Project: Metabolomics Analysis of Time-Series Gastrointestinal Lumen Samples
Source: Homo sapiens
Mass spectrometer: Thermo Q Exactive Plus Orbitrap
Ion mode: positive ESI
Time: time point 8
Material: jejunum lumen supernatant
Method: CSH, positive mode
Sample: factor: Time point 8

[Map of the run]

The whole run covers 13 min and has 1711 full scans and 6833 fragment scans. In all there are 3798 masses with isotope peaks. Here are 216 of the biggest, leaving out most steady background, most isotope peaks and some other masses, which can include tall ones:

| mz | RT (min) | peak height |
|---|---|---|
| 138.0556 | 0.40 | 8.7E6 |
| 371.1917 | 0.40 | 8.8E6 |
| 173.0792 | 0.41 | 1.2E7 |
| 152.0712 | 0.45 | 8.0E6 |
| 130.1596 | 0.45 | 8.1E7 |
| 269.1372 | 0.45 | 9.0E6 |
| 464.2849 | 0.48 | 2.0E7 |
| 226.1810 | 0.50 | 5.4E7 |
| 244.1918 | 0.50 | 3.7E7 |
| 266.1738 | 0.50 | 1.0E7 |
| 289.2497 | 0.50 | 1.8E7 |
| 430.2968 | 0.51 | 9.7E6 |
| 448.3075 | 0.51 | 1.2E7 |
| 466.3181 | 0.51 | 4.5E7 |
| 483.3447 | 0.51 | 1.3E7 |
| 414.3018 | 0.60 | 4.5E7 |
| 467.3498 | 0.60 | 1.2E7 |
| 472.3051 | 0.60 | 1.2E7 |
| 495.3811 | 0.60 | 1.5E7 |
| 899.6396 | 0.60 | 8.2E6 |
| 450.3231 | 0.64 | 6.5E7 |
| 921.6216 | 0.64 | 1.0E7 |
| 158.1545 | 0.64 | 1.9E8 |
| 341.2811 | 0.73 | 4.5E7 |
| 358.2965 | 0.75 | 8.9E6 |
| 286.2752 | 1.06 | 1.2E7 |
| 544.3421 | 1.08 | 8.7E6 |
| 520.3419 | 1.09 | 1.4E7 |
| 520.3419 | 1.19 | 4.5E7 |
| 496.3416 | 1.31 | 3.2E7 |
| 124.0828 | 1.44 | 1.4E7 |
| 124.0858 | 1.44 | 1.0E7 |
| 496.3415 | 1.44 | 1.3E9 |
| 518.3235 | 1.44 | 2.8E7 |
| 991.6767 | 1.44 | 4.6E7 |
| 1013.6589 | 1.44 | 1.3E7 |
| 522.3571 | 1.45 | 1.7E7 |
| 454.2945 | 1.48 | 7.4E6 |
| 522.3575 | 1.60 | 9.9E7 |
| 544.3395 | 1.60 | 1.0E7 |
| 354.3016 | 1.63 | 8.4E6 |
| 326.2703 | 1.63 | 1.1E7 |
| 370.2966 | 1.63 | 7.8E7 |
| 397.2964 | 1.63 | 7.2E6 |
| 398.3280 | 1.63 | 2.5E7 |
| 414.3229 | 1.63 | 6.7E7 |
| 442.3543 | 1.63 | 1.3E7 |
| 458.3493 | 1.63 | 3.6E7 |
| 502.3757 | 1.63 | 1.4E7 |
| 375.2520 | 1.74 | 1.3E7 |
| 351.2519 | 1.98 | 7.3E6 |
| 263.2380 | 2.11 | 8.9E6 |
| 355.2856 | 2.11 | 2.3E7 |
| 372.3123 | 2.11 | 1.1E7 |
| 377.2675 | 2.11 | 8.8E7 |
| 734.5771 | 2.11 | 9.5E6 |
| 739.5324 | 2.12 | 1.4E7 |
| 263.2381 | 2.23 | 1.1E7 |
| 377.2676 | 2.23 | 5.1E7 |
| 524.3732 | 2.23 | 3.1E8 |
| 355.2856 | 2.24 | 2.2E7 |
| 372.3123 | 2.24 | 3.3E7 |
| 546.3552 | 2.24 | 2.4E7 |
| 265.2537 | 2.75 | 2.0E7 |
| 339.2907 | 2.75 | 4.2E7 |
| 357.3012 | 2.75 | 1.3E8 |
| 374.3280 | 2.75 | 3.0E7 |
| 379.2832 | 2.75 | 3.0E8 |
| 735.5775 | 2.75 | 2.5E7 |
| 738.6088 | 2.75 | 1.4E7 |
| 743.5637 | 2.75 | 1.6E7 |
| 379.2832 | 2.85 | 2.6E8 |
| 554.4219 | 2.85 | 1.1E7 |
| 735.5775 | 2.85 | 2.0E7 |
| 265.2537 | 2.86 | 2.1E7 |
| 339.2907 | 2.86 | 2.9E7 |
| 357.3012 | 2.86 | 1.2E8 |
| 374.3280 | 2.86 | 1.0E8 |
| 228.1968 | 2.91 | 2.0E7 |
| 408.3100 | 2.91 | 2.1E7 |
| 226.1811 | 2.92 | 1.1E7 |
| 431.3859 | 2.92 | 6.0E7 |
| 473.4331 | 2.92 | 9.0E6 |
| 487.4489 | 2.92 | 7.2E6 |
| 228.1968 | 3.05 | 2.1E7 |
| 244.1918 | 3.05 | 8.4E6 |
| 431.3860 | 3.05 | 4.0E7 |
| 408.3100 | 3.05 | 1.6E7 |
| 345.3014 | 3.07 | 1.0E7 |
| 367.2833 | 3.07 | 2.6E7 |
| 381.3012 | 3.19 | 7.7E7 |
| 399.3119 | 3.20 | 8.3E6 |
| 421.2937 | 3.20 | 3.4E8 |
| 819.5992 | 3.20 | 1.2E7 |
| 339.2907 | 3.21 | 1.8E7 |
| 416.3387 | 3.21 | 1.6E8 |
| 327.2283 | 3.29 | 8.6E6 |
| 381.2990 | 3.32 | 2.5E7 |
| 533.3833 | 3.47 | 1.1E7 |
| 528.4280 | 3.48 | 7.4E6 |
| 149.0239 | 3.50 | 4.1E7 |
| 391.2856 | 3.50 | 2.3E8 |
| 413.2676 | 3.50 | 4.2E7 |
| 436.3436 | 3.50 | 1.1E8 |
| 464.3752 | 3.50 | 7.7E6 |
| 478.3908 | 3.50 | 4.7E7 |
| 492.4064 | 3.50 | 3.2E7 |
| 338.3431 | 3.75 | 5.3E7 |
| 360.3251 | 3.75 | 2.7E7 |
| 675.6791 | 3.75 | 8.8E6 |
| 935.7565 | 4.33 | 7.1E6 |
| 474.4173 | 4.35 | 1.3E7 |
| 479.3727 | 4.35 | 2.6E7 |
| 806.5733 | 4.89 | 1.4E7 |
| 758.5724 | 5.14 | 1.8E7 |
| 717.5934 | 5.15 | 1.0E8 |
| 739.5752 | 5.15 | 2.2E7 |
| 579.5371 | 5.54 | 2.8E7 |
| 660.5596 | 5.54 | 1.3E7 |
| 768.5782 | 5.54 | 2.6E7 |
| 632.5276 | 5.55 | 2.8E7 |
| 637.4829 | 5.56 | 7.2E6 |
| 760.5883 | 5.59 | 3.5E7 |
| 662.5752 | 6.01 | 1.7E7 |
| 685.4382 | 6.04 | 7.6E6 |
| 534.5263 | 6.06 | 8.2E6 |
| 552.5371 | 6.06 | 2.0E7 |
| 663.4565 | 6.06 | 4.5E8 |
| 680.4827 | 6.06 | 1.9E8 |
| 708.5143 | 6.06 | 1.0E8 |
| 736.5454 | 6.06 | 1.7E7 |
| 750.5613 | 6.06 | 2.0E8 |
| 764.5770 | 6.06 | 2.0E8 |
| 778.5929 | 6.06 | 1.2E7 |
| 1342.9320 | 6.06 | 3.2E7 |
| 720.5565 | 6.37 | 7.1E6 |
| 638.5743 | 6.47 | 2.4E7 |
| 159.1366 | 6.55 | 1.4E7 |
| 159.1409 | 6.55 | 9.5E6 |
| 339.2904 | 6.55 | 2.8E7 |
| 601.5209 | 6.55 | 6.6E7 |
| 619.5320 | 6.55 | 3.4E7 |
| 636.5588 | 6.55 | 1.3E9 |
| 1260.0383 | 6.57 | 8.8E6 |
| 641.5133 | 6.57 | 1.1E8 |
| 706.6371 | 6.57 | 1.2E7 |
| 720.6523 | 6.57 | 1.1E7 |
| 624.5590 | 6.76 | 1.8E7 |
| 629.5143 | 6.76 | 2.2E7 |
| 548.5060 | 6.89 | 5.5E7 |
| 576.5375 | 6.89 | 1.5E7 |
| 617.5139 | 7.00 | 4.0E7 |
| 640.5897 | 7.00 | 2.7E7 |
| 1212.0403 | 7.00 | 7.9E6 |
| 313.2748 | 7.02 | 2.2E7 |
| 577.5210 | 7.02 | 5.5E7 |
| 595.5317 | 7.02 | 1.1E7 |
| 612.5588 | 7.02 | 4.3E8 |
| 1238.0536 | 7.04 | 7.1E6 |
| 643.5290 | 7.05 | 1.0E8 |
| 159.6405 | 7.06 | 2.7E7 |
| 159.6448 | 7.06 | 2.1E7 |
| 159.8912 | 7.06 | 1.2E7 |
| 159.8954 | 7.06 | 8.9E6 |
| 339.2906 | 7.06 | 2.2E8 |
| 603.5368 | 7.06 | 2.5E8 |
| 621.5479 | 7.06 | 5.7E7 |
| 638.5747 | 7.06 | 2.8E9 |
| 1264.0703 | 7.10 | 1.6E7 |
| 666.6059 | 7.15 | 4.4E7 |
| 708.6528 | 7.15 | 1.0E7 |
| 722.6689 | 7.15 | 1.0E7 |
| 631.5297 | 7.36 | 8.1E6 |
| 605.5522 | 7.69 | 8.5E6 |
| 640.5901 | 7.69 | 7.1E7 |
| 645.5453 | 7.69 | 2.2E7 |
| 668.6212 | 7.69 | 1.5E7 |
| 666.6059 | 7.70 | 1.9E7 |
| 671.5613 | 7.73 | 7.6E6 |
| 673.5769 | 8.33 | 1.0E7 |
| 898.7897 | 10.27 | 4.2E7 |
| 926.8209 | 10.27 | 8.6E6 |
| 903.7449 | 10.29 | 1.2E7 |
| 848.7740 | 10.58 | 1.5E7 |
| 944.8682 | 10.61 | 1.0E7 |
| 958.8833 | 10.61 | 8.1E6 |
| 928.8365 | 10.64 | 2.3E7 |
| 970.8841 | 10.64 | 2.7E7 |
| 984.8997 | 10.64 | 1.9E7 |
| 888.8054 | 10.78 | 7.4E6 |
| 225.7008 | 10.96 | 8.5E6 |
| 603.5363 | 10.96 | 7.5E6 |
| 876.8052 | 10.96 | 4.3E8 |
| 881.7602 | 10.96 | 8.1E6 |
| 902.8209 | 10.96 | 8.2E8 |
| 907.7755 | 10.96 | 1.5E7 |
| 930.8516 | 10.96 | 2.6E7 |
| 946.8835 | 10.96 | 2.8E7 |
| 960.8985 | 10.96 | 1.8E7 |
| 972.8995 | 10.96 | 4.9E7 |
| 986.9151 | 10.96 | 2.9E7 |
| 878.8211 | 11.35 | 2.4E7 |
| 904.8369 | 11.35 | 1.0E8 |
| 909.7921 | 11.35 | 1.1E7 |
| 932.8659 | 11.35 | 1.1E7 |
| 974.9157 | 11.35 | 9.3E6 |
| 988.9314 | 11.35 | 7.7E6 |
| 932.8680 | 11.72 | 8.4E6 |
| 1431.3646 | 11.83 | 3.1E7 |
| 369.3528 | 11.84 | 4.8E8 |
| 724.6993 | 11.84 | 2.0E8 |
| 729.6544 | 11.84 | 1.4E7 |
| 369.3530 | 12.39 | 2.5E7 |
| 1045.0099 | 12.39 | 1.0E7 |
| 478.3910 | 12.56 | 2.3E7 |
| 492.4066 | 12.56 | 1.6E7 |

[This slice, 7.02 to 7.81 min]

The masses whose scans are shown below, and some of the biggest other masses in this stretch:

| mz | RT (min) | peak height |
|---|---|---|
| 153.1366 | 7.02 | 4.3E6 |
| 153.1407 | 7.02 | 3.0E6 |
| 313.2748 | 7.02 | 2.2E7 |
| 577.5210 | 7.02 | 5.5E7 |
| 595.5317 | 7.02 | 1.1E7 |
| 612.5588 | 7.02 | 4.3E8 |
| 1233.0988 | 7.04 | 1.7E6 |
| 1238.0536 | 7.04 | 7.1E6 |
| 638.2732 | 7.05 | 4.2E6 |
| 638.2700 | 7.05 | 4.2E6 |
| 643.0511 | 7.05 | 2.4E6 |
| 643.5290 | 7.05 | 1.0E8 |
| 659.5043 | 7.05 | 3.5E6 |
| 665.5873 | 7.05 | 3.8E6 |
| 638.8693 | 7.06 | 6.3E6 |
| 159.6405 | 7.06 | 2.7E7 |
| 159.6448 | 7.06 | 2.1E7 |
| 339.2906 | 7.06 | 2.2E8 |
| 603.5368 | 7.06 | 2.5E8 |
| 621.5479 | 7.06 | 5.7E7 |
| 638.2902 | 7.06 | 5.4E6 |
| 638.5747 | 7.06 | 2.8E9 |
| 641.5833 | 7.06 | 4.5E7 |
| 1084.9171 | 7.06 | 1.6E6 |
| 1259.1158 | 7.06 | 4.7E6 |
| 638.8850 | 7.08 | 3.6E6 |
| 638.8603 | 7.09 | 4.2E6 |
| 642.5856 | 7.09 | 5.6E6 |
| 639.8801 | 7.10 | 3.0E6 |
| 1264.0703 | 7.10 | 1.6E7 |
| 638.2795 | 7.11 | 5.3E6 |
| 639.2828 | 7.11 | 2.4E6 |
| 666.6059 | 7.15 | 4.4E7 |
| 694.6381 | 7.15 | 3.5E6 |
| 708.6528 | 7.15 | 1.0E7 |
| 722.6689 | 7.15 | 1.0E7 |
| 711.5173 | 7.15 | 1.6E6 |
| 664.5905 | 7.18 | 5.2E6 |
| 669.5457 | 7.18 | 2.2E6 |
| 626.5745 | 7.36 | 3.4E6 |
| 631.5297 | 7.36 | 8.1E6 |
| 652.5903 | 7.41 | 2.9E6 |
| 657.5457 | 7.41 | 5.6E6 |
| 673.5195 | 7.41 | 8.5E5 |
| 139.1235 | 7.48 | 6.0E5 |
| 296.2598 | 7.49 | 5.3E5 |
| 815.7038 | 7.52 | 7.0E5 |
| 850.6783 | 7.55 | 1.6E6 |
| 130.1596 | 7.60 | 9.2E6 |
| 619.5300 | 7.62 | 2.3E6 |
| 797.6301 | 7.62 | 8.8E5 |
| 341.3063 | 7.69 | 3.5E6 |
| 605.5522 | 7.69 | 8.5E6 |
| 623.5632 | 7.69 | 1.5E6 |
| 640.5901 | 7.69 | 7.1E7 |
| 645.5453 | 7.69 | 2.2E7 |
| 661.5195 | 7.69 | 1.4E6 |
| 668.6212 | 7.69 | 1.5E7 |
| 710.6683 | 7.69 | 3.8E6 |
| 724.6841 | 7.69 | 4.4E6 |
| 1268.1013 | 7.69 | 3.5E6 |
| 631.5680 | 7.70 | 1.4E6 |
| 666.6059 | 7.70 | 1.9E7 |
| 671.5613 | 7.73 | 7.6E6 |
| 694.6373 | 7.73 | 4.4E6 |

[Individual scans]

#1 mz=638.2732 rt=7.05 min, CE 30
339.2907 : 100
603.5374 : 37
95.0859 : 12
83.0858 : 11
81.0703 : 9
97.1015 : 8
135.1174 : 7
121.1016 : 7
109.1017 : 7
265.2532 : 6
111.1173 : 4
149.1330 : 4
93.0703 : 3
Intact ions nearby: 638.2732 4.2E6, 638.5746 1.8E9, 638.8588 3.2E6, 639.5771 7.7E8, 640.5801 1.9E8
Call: By mass alone: 135.1174 C10H15+, 121.1016 C9H13+, 109.1017 C8H13+, 97.1015 C7H13+, 95.0859 C7H11+, 83.0858 C6H11+, 81.0703 C6H9+. No confident formula. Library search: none. The spectrum may be mixed.

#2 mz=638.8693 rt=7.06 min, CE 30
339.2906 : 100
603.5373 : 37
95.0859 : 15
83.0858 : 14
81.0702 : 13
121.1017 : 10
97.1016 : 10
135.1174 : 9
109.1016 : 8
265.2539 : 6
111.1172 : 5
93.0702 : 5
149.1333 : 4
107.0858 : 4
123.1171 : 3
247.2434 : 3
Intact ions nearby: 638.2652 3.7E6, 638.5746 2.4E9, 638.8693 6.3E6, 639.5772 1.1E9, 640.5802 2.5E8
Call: By mass alone: 135.1174 C10H15+, 121.1017 C9H13+, 109.1016 C8H13+, 97.1016 C7H13+, 95.0859 C7H11+, 83.0858 C6H11+, 81.0702 C6H9+. No confident formula. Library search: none. The spectrum may be mixed.

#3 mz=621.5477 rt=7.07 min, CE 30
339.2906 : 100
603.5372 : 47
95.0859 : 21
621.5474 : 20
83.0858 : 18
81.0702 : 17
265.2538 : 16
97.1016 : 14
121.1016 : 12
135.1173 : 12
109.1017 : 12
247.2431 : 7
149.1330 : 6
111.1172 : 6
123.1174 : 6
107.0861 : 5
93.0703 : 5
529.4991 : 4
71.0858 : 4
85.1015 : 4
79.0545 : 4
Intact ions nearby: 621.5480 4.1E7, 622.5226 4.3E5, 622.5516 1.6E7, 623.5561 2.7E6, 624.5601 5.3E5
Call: Best ion formula, uncertain: C39H73O5+.
Assigned peaks: m/z 81.0702 C6H9+; m/z 83.0858 C6H11+; m/z 93.0703 C7H9+; m/z 95.0859 C7H11+; m/z 97.1016 C7H13+; m/z 107.0861 C8H11+; m/z 109.1017 C8H13+; m/z 111.1172 C8H15+; m/z 121.1016 C9H13+; m/z 123.1174 C9H15+; m/z 135.1173 C10H15+; m/z 149.1330 C11H17+; m/z 247.2431 C18H31+; m/z 265.2538 C18H33O+; m/z 339.2906 C21H39O3+; m/z 529.4991 C36H65O2+ loss of C3H8O3; m/z 603.5372 C39H71O4+ loss of H2O; m/z 621.5474 precursor

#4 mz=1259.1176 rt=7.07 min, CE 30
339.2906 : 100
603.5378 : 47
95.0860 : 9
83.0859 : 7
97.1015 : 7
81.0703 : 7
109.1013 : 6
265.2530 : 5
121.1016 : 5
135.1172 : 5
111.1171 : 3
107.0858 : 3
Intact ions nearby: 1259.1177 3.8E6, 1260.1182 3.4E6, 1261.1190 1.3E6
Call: Elutes with scan 3, and the two masses fit one molecule, C39H72O5, as [M+H]+ there and [2M+NH4]+ here. The ion is then C78H148NO10+.
Assigned peaks: m/z 81.0703 C6H9+; m/z 83.0859 C6H11+; m/z 95.0860 C7H11+; m/z 97.1015 C7H13+; m/z 109.1013 C8H13+; m/z 121.1016 C9H13+; m/z 135.1172 C10H15+; m/z 265.2530 C18H33O+; m/z 339.2906 C21H39O3+

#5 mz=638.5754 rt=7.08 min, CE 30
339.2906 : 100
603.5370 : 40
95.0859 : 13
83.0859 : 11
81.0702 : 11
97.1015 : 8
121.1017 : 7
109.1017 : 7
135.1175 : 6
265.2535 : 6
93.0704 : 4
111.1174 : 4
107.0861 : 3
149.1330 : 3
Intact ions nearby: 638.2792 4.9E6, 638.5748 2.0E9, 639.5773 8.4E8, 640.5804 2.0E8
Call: Elutes with scan 3, and the two masses fit one molecule, C39H72O5, as [M+H]+ there and [M+NH4]+ here. Lipid: DG 18:1_18:1 (C39H72O5, [M+NH4]+).
Assigned peaks: m/z 81.0702 C6H9+; m/z 83.0859 C6H11+; m/z 93.0704 C7H9+; m/z 95.0859 C7H11+; m/z 97.1015 C7H13+; m/z 109.1017 C8H13+; m/z 121.1017 C9H13+; m/z 135.1175 C10H15+; m/z 265.2535 C18H33O+; m/z 339.2906 C21H39O3+; m/z 603.5370 C39H71O4+ loss of H2O + NH3

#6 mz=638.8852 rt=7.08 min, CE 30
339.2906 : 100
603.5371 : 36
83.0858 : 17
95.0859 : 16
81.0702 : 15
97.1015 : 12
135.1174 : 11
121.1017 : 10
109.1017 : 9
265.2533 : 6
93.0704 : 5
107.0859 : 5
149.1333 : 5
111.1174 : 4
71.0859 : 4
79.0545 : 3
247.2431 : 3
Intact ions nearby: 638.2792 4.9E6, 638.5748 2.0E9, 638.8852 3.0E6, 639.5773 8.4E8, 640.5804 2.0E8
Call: By mass alone: 135.1174 C10H15+, 121.1017 C9H13+, 109.1017 C8H13+, 107.0859 C8H11+, 97.1015 C7H13+, 95.0859 C7H11+, 93.0704 C7H9+, 83.0858 C6H11+, 81.0702 C6H9+. No confident formula. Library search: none. The spectrum may be mixed.

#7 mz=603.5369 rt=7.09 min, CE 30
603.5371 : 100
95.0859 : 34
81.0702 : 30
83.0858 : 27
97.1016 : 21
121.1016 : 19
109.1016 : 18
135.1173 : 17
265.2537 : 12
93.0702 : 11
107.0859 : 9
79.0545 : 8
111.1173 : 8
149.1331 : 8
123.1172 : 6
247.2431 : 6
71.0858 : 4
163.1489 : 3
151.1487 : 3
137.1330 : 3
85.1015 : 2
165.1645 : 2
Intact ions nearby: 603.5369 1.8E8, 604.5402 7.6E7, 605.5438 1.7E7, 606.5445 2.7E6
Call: Appears at about the same time as scan 5, and together they fit one molecule, C39H72O5, as [M+NH4]+ there and [M+H-H2O]+ here. So this ion is probably C39H71O4+.
Assigned peaks: m/z 71.0858 C5H11+; m/z 79.0545 C6H7+; m/z 81.0702 C6H9+; m/z 83.0858 C6H11+; m/z 85.1015 C6H13+; m/z 93.0702 C7H9+; m/z 95.0859 C7H11+; m/z 97.1016 C7H13+; m/z 107.0859 C8H11+; m/z 109.1016 C8H13+; m/z 111.1173 C8H15+; m/z 121.1016 C9H13+; m/z 123.1172 C9H15+; m/z 135.1173 C10H15+; m/z 137.1330 C10H17+; m/z 149.1331 C11H17+; m/z 151.1487 C11H19+; m/z 163.1489 C12H19+; m/z 165.1645 C12H21+; m/z 247.2431 C18H31+; m/z 265.2537 C18H33O+; m/z 603.5371 precursor

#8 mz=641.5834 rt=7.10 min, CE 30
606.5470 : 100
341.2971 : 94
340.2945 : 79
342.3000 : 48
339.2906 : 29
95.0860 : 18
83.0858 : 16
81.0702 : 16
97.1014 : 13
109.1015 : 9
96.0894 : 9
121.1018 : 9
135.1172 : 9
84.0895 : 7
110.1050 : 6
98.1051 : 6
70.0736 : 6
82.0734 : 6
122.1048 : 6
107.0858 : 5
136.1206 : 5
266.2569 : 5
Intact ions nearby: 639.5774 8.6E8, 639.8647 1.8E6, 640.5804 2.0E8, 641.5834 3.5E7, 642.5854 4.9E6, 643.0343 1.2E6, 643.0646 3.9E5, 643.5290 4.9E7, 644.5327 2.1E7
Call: Losses from the precursor: H2O + NH3 to 606.5470. By mass alone: 135.1172 C10H15+, 121.1018 C9H13+, 109.1015 C8H13+, 107.0858 C8H11+, 97.1014 C7H13+, 95.0860 C7H11+, 83.0858 C6H11+, 81.0702 C6H9+. No confident formula. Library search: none.

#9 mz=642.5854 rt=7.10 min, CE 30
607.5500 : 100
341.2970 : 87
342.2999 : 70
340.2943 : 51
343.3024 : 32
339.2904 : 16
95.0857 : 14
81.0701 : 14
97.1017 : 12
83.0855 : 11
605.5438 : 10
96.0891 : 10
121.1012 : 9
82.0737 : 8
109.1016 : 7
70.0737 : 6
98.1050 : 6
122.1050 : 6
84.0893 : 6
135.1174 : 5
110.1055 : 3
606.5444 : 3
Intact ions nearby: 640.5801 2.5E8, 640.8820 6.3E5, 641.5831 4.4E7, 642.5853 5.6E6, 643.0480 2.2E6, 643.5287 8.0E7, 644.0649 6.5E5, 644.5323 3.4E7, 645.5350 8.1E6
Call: By mass alone: 121.1012 C9H13+, 109.1016 C8H13+, 97.1017 C7H13+, 95.0857 C7H11+, 83.0855 C6H11+, 81.0701 C6H9+. No confident formula. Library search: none.

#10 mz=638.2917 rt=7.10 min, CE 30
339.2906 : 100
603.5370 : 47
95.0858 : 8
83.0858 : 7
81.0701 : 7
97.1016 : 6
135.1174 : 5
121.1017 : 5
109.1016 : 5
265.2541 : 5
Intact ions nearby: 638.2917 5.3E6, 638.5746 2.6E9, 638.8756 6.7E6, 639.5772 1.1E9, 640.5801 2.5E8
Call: By mass alone: 135.1174 C10H15+, 121.1017 C9H13+, 109.1016 C8H13+, 97.1016 C7H13+, 95.0858 C7H11+, 83.0858 C6H11+, 81.0701 C6H9+. No confident formula. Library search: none. The spectrum may be mixed.

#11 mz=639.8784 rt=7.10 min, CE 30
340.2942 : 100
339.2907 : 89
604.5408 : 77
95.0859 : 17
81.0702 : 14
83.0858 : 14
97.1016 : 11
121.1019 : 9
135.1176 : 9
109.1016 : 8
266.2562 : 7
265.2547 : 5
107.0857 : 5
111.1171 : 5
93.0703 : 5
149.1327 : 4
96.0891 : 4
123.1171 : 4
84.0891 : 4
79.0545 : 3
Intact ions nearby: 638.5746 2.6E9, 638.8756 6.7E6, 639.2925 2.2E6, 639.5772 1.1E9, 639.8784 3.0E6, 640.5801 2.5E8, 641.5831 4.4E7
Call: By mass alone: 135.1176 C10H15+, 121.1019 C9H13+, 109.1016 C8H13+, 107.0857 C8H11+, 97.1016 C7H13+, 95.0859 C7H11+, 83.0858 C6H11+, 81.0702 C6H9+. No confident formula. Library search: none. The spectrum may be mixed.

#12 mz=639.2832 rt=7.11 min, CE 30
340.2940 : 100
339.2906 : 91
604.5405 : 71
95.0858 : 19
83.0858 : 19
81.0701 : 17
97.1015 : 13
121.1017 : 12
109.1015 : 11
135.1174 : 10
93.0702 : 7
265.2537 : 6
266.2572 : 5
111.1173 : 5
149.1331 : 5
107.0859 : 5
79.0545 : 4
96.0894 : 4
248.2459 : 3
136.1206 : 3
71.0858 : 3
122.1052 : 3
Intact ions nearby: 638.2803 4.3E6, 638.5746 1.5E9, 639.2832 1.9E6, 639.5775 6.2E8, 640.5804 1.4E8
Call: By mass alone: 135.1174 C10H15+, 121.1017 C9H13+, 111.1173 C8H15+, 109.1015 C8H13+, 97.1015 C7H13+, 95.0858 C7H11+, 93.0702 C7H9+, 83.0858 C6H11+, 81.0701 C6H9+. No confident formula. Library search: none. The spectrum may be mixed.

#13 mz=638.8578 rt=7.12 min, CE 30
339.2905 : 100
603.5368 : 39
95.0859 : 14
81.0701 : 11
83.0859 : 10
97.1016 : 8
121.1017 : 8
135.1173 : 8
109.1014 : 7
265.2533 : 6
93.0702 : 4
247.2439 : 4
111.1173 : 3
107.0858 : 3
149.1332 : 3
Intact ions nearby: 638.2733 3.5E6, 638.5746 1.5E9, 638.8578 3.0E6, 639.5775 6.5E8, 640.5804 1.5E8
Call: By mass alone: 135.1173 C10H15+, 121.1017 C9H13+, 109.1014 C8H13+, 97.1016 C7H13+, 95.0859 C7H11+, 83.0859 C6H11+, 81.0701 C6H9+. No confident formula. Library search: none. The spectrum may be mixed.

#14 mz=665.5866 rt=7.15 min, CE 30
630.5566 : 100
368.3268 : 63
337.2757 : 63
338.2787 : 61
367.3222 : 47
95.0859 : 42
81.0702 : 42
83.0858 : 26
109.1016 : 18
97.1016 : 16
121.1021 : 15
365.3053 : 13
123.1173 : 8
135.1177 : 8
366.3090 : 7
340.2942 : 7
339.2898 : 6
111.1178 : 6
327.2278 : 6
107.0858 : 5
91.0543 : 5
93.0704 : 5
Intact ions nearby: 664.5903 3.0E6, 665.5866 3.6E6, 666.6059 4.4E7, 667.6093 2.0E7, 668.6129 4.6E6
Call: By mass alone: 135.1177 C10H15+, 123.1173 C9H15+, 109.1016 C8H13+, 107.0858 C8H11+, 97.1016 C7H13+, 95.0859 C7H11+, 91.0543 C7H7+, 83.0858 C6H11+, 81.0702 C6H9+. No confident formula. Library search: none.

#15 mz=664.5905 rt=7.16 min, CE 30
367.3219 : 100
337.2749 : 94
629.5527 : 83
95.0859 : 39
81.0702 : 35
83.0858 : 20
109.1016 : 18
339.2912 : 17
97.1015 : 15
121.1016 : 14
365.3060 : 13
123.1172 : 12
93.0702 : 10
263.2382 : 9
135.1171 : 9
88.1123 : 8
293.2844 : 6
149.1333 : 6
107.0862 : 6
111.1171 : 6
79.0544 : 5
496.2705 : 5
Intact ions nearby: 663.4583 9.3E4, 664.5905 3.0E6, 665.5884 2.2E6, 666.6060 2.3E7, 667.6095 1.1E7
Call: Level 3: DG 18:2_20:1 | C41H74O5 | [M+NH4]+. Chain lengths come from the fragments; sn-positions and double-bond positions are open.
Assigned peaks: m/z 79.0544 C6H7+; m/z 81.0702 C6H9+; m/z 83.0858 C6H11+; m/z 88.1123 C5H14N+; m/z 93.0702 C7H9+; m/z 95.0859 C7H11+; m/z 97.1015 C7H13+; m/z 107.0862 C8H11+; m/z 109.1016 C8H13+; m/z 111.1171 C8H15+; m/z 121.1016 C9H13+; m/z 123.1172 C9H15+; m/z 135.1171 C10H15+; m/z 149.1333 C11H17+; m/z 263.2382 C18H31O+; m/z 293.2844 C20H37O+; m/z 337.2749 C21H37O3+; m/z 339.2912 C21H39O3+; m/z 365.3060 C23H41O3+; m/z 367.3219 C23H43O3+; m/z 629.5527 C41H73O4+ loss of H2O + NH3

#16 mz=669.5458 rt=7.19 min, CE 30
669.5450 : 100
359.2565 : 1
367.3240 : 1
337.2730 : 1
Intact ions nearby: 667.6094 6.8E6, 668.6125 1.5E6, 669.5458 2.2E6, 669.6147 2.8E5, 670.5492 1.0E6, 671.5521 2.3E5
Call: Elutes with scan 15, and the two masses fit one molecule, C41H74O5, as [M+NH4]+ there and [M+Na]+ here. The ion is then C41H74NaO5+.
Assigned peaks: m/z 337.2730 C19H38NaO3+; m/z 359.2565 C21H36NaO3+; m/z 669.5450 precursor

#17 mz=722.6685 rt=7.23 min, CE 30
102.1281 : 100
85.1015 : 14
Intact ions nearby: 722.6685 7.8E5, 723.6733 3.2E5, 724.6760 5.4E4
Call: Best ion formula, uncertain: C45H88NO5+. Estimated probability 0.51.
Assigned peaks: m/z 85.1015 C6H13+; m/z 102.1281 C6H16N+

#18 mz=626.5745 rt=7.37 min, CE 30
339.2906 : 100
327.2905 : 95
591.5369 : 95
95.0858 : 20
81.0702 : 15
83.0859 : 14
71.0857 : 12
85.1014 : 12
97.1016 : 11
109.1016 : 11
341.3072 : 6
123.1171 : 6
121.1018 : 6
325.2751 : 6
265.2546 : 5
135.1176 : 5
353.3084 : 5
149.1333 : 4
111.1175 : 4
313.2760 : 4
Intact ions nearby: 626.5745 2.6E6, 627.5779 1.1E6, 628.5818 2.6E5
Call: The fragments point to diacylglycerol: DG 17:0_18:1, C38H72O5, [M+NH4]+.
Assigned peaks: m/z 71.0857 C5H11+; m/z 81.0702 C6H9+; m/z 83.0859 C6H11+; m/z 85.1014 C6H13+; m/z 95.0858 C7H11+; m/z 97.1016 C7H13+; m/z 109.1016 C8H13+; m/z 111.1175 C8H15+; m/z 121.1018 C9H13+; m/z 123.1171 C9H15+; m/z 135.1176 C10H15+; m/z 149.1333 C11H17+; m/z 325.2751 C20H37O3+; m/z 327.2905 C20H39O3+; m/z 339.2906 C21H39O3+; m/z 341.3072 C21H41O3+; m/z 591.5369 C38H71O4+ loss of H2O + NH3

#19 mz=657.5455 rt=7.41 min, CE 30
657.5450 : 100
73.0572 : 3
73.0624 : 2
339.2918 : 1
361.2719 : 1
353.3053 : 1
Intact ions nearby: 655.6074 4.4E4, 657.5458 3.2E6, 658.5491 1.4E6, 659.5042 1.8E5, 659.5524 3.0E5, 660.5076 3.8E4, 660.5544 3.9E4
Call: Composition C40H74NaO5+; not identified further. Another ion of the same compound would help confirm this.

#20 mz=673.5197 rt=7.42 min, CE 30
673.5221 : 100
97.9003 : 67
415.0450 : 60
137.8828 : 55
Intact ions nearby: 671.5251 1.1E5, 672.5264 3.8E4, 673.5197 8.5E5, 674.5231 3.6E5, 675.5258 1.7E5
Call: Appears at about the same time as scan 19, and the two masses fit one molecule, C40H74O5, as [M+Na]+ there and [M+K]+ here. The ion is then C40H74KO5+.

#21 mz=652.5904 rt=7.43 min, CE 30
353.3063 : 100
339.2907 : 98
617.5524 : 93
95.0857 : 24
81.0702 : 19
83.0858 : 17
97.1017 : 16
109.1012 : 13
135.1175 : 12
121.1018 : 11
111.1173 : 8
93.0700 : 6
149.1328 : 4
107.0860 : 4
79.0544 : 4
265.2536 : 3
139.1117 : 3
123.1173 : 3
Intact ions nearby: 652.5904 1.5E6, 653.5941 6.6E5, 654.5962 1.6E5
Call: Appears at about the same time as scan 19, and together they fit one molecule, C40H74O5, as [M+Na]+ there and [M+NH4]+ here. [M+NH4]+ of DG 18:1_19:1, C40H74O5 (rule-based lipid annotation). Double-bond positions are not determined.
Assigned peaks: m/z 81.0702 C6H9+; m/z 83.0858 C6H11+; m/z 93.0700 C7H9+; m/z 95.0857 C7H11+; m/z 97.1017 C7H13+; m/z 109.1012 C8H13+; m/z 111.1173 C8H15+; m/z 121.1018 C9H13+; m/z 135.1175 C10H15+; m/z 149.1328 C11H17+; m/z 339.2907 C21H39O3+; m/z 353.3063 C22H41O3+; m/z 617.5524 C40H73O4+ loss of H2O + NH3

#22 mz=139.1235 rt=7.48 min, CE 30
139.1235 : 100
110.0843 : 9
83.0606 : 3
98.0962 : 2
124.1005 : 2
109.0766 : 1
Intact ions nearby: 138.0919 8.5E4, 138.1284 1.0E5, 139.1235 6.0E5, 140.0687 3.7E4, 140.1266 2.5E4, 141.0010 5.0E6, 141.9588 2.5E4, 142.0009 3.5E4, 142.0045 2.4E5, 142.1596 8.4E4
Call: Likely formula C8H14N2 ([M+H]+, ion C8H15N2+). Estimated probability 0.76.
Assigned peaks: m/z 83.0606 C4H7N2+ loss of C4H8; m/z 98.0962 C6H12N+ loss of C2H3N; m/z 109.0766 C6H9N2+ loss of C2H6; m/z 139.1235 precursor

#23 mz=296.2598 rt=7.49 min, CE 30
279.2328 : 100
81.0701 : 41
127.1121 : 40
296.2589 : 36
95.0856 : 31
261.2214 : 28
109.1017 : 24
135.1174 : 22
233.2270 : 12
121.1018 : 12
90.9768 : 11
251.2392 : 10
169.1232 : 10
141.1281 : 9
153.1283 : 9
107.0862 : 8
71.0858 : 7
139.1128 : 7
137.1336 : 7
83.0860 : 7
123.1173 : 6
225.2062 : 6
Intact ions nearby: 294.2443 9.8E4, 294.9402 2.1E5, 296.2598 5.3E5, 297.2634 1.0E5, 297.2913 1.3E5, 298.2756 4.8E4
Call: Composition C18H34NO2+; not identified further. Estimated probability 0.98.
Assigned peaks: m/z 71.0858 C5H11+; m/z 81.0701 C6H9+; m/z 83.0860 C6H11+; m/z 95.0856 C7H11+; m/z 107.0862 C8H11+ loss of C10H23NO2; m/z 109.1017 C8H13+ loss of C10H21NO2; m/z 121.1018 C9H13+ loss of C9H21NO2; m/z 123.1173 C9H15+ loss of C9H19NO2; m/z 127.1121 C8H15O+ loss of C10H19NO; m/z 135.1174 C10H15+ loss of C8H19NO2; m/z 137.1336 C10H17+ loss of C8H17NO2; m/z 139.1128 C9H15O+ loss of C9H19NO; m/z 141.1281 C9H17O+ loss of C9H17NO; m/z 153.1283 C10H17O+ loss of C8H17NO; m/z 169.1232 C10H17O2+ loss of C8H17N; m/z 233.2270 C17H29+ loss of CH5NO2; m/z 261.2214 C18H29O+ loss of H2O + NH3; m/z 279.2328 C18H31O2+ loss of NH3; m/z 296.2589 precursor

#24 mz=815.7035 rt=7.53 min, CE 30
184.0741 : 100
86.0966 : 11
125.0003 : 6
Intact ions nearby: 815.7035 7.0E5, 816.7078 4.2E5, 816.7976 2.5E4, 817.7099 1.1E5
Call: Lipid SM 42:1;O2 (C47H95N2O6P, [M+H]+); chains and positions are not fixed. Estimated probability 0.93.
Assigned peaks: m/z 86.0966 C5H12N+; m/z 125.0003 C2H6O4P+; m/z 184.0741 C5H15NO4P+

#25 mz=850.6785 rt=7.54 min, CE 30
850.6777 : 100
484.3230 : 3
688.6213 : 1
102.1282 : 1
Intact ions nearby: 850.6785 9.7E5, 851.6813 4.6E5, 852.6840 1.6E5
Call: Composition C48H93NNaO9+; not identified further. Another ion of the same compound would help confirm this.

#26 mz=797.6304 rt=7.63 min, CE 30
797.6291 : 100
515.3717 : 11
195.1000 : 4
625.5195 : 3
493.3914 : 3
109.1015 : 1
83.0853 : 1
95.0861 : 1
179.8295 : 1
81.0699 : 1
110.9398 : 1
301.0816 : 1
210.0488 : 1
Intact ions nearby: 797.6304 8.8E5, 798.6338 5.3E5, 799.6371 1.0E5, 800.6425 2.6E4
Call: Likely formula C48H86O7 ([M+Na]+, ion C48H86NaO7+). Estimated probability 0.89. Class: Glycerolipids.
Assigned peaks: m/z 81.0699 C6H9+; m/z 83.0853 C6H11+; m/z 95.0861 C7H11+; m/z 109.1015 C8H13+; m/z 195.1000 C9H16NaO3+; m/z 493.3914 C30H53O5+; m/z 515.3717 C30H52NaO5+; m/z 797.6291 precursor

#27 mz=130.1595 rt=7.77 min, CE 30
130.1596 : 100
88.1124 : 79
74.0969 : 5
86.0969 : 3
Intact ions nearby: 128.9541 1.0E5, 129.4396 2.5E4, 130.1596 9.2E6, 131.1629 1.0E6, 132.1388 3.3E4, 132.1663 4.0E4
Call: Composition C8H20N+; not identified further. Estimated probability 1.00.
Assigned peaks: m/z 74.0969 C4H12N+ loss of C4H8; m/z 88.1124 C5H14N+ loss of C3H6; m/z 130.1596 precursor

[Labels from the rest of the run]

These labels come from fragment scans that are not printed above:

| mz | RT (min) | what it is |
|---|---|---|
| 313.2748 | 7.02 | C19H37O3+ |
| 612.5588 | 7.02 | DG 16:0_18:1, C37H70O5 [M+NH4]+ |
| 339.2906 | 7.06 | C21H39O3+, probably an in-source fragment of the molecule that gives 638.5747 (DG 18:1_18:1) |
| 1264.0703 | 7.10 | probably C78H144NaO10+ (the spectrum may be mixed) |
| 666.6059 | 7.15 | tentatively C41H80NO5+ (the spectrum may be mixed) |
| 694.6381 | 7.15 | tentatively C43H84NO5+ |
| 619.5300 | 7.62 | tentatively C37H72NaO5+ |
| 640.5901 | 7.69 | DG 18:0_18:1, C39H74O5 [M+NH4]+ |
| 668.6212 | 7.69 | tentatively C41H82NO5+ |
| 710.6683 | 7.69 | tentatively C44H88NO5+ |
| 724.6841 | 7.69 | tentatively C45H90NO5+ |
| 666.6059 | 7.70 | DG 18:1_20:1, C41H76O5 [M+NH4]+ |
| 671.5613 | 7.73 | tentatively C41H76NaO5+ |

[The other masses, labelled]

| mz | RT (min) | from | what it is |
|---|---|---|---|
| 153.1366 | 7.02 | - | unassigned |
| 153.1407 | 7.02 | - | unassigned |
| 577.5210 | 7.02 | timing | probably [M+H-H2O]+ of the molecule that gives 612.5588 (DG 16:0_18:1) |
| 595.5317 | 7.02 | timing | probably [M+H]+ of the molecule that gives 612.5588 (DG 16:0_18:1) |
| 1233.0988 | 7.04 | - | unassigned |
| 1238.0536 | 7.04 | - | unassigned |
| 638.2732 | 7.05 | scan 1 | unassigned |
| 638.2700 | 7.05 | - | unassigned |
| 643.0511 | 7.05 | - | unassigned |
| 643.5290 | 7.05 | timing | probably [M+Na]+ of the molecule that gives 638.5747 (DG 18:1_18:1) |
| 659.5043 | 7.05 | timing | probably [M+K]+ of the molecule that gives 638.5747 (DG 18:1_18:1) |
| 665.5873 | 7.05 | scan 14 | unassigned |
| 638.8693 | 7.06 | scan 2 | unassigned |
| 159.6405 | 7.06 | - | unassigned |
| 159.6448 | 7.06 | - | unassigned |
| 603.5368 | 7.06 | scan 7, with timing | probably [M+H-H2O]+ of the molecule that gives 638.5747 (DG 18:1_18:1) |
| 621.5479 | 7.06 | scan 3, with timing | probably [M+H]+ of the molecule that gives 638.5747 (DG 18:1_18:1) |
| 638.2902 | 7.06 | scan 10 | unassigned |
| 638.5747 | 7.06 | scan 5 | DG 18:1_18:1, C39H72O5 [M+NH4]+ |
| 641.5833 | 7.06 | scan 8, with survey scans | probably an isotope peak of 638.5747 |
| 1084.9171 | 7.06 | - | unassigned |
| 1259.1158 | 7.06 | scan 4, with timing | probably [2M+NH4]+ of the molecule that gives 638.5747 (DG 18:1_18:1) |
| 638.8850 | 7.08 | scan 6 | unassigned |
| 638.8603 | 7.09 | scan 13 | unassigned |
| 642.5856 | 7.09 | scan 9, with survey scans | probably an isotope peak of 638.5747 |
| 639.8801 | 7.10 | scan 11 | unassigned |
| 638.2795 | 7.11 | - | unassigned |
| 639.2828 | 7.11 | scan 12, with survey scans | probably an isotope peak of 638.2795 |
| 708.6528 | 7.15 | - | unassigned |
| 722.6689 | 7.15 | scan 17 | tentatively C45H88NO5+ |
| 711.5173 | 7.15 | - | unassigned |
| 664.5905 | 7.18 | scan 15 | DG 18:2_20:1, C41H74O5 [M+NH4]+ |
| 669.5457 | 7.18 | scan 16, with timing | probably [M+Na]+ of the molecule that gives 664.5905 (DG 18:2_20:1) |
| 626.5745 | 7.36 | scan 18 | DG 17:0_18:1, C38H72O5 [M+NH4]+ |
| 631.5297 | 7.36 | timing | probably [M+Na]+ of the molecule that gives 626.5745 (DG 17:0_18:1) |
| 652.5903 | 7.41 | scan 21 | DG 18:1_19:1, C40H74O5 [M+NH4]+ |
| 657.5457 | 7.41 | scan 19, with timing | probably [M+Na]+ of the molecule that gives 652.5903 (DG 18:1_19:1) |
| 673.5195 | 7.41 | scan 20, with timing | probably [M+K]+ of the molecule that gives 652.5903 (DG 18:1_19:1) |
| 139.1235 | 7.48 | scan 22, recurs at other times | probably C8H14N2 [M+H]+ (perhaps background, or a peak's tail) |
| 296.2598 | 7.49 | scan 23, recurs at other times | C18H34NO2+ (perhaps background, or a peak's tail) |
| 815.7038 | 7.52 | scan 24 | SM 42:1;O2, C47H95N2O6P [M+H]+ |
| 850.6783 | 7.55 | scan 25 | probably C48H93NNaO9+ |
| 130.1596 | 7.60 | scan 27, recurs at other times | C8H20N+ (perhaps background, or a peak's tail) |
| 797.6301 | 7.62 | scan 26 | probably C48H86O7 [M+Na]+ |
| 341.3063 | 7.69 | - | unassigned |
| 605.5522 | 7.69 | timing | probably [M+H-H2O]+ of the molecule that gives 640.5901 (DG 18:0_18:1) |
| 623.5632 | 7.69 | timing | probably [M+H]+ of the molecule that gives 640.5901 (DG 18:0_18:1) |
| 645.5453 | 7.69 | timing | probably [M+Na]+ of the molecule that gives 640.5901 (DG 18:0_18:1) |
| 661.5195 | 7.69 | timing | probably [M+K]+ of the molecule that gives 640.5901 (DG 18:0_18:1) |
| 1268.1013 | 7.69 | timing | probably [2M+Na]+ of the molecule that gives 640.5901 (DG 18:0_18:1) |
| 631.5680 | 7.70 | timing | probably [M+H-H2O]+ of the molecule that gives 666.6059 (DG 18:1_20:1) |
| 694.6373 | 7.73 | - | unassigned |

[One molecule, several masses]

- At 7.02 min, 3 masses probably come from one molecule, DG 16:0_18:1 (C37H70O5): 612.5588 [M+NH4]+, 595.5317 [M+H]+ and 577.5210 [M+H-H2O]+.
- At 7.06 min, 7 masses probably come from one molecule, DG 18:1_18:1 (C39H72O5): 638.5747 [M+NH4]+, 621.5479 [M+H]+, 643.5290 [M+Na]+, 659.5043 [M+K]+, 603.5368 [M+H-H2O]+, 1259.1158 [2M+NH4]+ and 339.2906 fragment.
- At 7.18 min, 2 masses probably come from one molecule, DG 18:2_20:1 (C41H74O5): 664.5905 [M+NH4]+ and 669.5457 [M+Na]+.
- At 7.36 min, 2 masses probably come from one molecule, DG 17:0_18:1 (C38H72O5): 626.5745 [M+NH4]+ and 631.5297 [M+Na]+.
- At 7.41 min, 3 masses probably come from one molecule, DG 18:1_19:1 (C40H74O5): 652.5903 [M+NH4]+, 657.5457 [M+Na]+ and 673.5195 [M+K]+.
- At 7.69 min, 6 masses probably come from one molecule, DG 18:0_18:1 (C39H74O5): 640.5901 [M+NH4]+, 623.5632 [M+H]+, 645.5453 [M+Na]+, 661.5195 [M+K]+, 605.5522 [M+H-H2O]+ and 1268.1013 [2M+Na]+.
- At 7.70 min, 2 masses probably come from one molecule, DG 18:1_20:1 (C41H76O5): 666.6059 [M+NH4]+ and 631.5680 [M+H-H2O]+.